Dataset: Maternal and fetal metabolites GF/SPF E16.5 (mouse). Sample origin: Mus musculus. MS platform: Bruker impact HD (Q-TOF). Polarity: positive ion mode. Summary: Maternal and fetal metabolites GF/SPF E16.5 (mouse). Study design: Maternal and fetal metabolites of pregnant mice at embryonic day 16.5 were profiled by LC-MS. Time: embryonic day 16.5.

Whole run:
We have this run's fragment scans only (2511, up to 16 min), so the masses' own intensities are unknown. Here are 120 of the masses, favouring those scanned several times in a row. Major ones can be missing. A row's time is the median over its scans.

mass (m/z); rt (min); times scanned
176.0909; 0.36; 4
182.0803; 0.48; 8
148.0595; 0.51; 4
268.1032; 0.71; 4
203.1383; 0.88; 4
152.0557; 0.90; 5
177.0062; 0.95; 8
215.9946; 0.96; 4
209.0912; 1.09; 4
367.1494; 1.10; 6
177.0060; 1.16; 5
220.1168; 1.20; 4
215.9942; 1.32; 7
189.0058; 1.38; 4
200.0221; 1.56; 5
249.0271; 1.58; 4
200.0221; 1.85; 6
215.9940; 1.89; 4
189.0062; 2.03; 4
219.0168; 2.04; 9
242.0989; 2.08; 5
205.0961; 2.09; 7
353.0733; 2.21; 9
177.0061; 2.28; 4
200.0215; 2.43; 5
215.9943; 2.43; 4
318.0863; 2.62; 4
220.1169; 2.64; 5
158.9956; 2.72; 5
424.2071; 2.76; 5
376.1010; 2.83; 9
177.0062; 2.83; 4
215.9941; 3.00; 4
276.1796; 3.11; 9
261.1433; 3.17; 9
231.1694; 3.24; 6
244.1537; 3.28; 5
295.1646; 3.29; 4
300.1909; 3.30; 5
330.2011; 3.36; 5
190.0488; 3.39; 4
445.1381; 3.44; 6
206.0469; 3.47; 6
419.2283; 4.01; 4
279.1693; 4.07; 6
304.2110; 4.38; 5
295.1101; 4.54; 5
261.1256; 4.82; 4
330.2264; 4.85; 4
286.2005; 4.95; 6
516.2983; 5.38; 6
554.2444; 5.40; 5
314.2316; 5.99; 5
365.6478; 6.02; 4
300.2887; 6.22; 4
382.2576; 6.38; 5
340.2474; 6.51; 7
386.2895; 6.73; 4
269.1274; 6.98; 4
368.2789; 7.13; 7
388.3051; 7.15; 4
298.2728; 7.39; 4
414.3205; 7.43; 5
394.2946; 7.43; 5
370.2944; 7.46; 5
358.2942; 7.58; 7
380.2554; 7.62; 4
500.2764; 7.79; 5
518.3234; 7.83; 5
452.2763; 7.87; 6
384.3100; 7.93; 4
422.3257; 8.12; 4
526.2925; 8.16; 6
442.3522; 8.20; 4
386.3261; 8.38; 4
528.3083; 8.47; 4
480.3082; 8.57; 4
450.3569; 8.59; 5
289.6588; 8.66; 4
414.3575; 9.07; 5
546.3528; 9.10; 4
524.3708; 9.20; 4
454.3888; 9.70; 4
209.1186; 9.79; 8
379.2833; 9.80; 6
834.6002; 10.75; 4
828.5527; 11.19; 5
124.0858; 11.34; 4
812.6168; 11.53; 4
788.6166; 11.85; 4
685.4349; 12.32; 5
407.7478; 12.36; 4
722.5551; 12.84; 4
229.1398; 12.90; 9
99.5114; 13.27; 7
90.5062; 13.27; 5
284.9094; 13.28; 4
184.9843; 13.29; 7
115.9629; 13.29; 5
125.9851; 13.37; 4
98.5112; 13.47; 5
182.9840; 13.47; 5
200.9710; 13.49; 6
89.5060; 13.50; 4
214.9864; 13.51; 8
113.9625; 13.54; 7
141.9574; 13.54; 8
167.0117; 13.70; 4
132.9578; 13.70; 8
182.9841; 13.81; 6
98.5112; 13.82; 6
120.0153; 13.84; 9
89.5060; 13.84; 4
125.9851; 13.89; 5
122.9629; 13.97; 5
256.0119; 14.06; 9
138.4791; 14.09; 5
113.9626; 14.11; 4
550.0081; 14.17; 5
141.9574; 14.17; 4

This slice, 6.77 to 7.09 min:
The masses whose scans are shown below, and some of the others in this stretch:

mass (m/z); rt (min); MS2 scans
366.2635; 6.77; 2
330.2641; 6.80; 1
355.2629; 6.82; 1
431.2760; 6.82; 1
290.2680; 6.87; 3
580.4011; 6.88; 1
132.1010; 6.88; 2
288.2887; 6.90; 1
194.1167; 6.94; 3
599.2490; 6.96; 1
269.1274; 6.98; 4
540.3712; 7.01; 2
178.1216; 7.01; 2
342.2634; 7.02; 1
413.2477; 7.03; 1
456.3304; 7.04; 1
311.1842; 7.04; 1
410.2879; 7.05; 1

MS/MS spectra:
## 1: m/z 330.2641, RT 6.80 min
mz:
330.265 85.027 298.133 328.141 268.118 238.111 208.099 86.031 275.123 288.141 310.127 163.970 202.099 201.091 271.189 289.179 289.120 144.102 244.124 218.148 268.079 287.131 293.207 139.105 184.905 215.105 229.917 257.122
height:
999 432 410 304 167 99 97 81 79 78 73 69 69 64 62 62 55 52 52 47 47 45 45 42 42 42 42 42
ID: Lipid: CAR 11:0 (C18H35NO4, [M+H]+).
Peak formulas, by exact mass:
85.027 C4H5O2+
144.102 C7H14NO2+
271.189 C15H27O4+
330.265 C18H36NO4+ (precursor)

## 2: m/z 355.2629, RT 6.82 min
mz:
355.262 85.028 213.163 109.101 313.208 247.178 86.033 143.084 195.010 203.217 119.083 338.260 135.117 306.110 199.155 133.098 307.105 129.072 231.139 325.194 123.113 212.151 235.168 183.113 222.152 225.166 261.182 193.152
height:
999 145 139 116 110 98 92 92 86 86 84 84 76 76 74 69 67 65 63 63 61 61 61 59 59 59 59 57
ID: Best ion formula, uncertain: C24H35O2+.

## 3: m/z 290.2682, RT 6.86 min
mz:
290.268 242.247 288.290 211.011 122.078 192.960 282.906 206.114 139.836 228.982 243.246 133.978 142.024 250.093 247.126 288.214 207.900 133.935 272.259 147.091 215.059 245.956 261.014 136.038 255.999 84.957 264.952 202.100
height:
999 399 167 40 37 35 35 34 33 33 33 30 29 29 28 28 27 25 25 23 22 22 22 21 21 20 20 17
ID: Best ion formula, uncertain: C16H36NO3+.
Peak formulas, by exact mass:
242.247 C15H32NO+
290.268 C16H36NO3+ (precursor)

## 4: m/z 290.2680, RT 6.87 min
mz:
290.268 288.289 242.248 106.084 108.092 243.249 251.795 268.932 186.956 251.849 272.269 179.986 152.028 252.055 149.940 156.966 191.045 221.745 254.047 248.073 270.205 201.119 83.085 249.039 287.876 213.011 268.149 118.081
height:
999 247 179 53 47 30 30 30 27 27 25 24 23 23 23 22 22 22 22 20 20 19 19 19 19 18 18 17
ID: Fragments with one fitting formula: 106.084 C4H12NO2+, 83.085 C6H11+.

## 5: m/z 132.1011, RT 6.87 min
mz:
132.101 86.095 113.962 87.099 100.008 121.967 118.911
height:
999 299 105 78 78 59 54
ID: The ion is C6H14NO2+. A better scan would help confirm this.

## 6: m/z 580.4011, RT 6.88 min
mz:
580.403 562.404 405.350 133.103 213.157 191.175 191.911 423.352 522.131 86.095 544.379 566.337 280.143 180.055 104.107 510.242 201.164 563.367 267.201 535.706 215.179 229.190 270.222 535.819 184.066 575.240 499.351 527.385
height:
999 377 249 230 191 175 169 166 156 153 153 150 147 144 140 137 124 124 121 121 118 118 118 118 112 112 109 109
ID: Mass differences fit 2 H2O to 544.379. Fragments with one fitting formula: 104.107 C5H14NO+, 86.095 C5H12N+. Commonly read as 104.107 (choline), 86.095 (leucine or isoleucine immonium), though other structures fit.

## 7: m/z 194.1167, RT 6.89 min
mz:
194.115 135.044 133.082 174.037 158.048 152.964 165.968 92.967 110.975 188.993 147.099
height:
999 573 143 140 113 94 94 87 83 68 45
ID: Best ion formula, uncertain: C11H16NO2+.

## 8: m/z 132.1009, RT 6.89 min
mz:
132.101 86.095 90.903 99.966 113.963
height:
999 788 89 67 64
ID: Likely formula C6H13NO2 ([M+H]+, ion C6H14NO2+).
Peak formulas, by exact mass:
86.095 C5H12N+
132.101 C6H14NO2+ (precursor)
Possible structures for C6H13NO2 [M+H]+ (probability):
Leucine, CC(C)CC(N)C(=O)O (30%)
Isoleucine, CCC(C)C(N)C(=O)O (6%)
other (64%)

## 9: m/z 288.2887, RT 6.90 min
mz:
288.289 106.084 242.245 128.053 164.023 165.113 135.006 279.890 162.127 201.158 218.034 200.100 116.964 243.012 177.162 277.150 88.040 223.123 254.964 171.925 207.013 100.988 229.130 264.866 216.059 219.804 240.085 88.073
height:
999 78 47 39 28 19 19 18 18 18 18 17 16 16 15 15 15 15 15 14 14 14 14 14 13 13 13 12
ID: Best ion formula, uncertain: C17H38NO2+.

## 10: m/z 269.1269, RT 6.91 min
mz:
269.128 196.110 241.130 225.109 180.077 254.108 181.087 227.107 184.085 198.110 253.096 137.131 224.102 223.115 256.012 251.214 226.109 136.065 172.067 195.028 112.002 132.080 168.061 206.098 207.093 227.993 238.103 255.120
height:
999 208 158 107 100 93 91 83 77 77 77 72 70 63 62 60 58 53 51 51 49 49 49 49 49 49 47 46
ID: Best ion formula, uncertain: C16H17N2O2+.

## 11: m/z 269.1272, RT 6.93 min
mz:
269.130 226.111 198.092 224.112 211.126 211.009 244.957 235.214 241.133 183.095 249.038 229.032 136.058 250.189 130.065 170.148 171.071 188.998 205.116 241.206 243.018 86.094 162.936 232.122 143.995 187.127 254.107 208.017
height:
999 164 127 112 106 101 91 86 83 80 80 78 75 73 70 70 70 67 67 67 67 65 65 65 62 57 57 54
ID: Mass differences fit CO to 241.133. Fragments with one fitting formula: 130.065 C9H8N+. Commonly read as 130.065 (indole methylene), though other structures fit.

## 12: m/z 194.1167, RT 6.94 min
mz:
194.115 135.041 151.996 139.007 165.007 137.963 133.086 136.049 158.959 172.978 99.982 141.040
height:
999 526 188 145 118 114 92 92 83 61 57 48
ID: Best ion formula, uncertain: C11H16NO2+.

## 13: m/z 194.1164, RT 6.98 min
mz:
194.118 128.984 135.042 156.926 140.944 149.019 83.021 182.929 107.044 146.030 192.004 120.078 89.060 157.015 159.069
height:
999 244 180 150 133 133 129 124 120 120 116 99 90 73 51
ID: Mass differences fit C3H9N to 135.042. Fragments with one fitting formula: 89.060 C4H9O2+. Commonly read as 89.060 (polyethylene glycol unit), though other structures fit.

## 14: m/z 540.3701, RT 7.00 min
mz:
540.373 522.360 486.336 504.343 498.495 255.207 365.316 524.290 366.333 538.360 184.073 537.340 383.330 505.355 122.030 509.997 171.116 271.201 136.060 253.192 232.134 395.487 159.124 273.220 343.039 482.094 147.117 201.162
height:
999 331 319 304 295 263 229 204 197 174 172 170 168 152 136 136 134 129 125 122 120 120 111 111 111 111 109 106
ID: Tentative formulas, best first: C30H54NO5S+, score 0.78. If right, neutral C30H53NO5S, [M+H]+. Assuming C30H54NO5S+: fragment formulas: 522.360 C30H52NO4S+, 504.343 C30H50NO3S+, 486.336 C30H48NO2S+, 366.333 C23H44NO2+, 365.316 C27H41+, 273.220 C19H29O+, 255.207 C19H27+, 253.192 C19H25+, 232.134 C11H22NO2S+, 201.162 C15H21+, 171.116 C13H15+, 147.117 C11H15+, 136.060 C4H10NO4+. Mass differences fit H2O to 522.360, 3 H2O to 486.336.

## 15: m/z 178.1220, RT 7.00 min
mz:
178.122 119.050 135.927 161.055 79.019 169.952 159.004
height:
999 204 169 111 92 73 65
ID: The ion is C11H16NO+. A better scan would help confirm this.

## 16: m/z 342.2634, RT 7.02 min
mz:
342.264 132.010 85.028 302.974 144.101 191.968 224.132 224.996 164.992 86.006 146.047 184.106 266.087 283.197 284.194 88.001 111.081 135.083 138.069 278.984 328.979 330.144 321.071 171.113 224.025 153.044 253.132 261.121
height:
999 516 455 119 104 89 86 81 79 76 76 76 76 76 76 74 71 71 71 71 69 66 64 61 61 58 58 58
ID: Fragments with one fitting formula: 111.081 C7H11O+, 85.028 C4H5O2+.

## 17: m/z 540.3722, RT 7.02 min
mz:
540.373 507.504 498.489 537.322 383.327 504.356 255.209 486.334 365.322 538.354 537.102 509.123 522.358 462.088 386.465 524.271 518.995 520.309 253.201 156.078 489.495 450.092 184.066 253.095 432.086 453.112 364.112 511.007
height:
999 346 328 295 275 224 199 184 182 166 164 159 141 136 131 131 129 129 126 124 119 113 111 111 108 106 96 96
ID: Mass differences fit H2O to 522.358.

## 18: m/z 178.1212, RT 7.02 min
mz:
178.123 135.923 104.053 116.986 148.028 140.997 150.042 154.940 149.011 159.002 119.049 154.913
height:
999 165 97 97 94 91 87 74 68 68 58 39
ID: Best ion formula, uncertain: C11H16NO+. A better scan would help confirm this.

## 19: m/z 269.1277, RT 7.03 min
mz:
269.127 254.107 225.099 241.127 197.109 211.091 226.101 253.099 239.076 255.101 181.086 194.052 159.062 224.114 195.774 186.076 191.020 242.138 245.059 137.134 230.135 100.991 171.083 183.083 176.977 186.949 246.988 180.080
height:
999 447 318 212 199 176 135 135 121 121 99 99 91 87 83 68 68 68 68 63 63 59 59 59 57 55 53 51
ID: Best ion formula, uncertain: C16H17N2O2+.

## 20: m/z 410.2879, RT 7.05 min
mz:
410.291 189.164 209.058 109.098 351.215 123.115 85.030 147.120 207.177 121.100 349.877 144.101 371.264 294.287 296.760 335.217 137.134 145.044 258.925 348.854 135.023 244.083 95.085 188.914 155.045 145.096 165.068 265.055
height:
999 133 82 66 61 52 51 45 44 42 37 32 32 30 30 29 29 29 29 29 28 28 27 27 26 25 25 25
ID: Mass differences fit C3H9N to 351.215. Fragments with one fitting formula: 95.085 C7H11+.

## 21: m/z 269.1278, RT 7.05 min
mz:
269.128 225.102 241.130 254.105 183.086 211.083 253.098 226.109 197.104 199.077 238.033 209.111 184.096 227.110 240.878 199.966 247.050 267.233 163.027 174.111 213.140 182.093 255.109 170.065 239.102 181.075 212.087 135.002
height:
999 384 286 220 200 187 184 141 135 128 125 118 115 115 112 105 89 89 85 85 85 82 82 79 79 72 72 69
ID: Likely formula C16H16N2O2 ([M+H]+, ion C16H17N2O2+).

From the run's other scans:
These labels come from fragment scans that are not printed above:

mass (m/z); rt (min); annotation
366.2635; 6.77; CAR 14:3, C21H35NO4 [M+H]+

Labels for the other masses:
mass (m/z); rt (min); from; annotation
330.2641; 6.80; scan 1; CAR 11:0, C18H35NO4 [M+H]+
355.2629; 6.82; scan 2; tentatively C24H35O2+
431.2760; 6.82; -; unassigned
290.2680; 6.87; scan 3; tentatively C16H36NO3+
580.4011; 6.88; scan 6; unassigned
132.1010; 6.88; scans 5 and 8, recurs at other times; probably C6H13NO2 [M+H]+ (perhaps background, or a peak's tail)
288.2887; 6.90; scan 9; tentatively C17H38NO2+
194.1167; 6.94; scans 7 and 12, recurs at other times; tentatively C11H16NO2+ (perhaps background, or a peak's tail)
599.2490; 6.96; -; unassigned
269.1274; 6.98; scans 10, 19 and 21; probably C16H16N2O2 [M+H]+
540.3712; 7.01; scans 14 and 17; unassigned
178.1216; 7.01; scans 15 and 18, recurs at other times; probably C11H16NO+ (perhaps background, or a peak's tail)
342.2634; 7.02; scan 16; unassigned
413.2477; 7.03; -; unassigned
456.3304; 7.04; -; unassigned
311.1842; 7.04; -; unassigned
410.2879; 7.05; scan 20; unassigned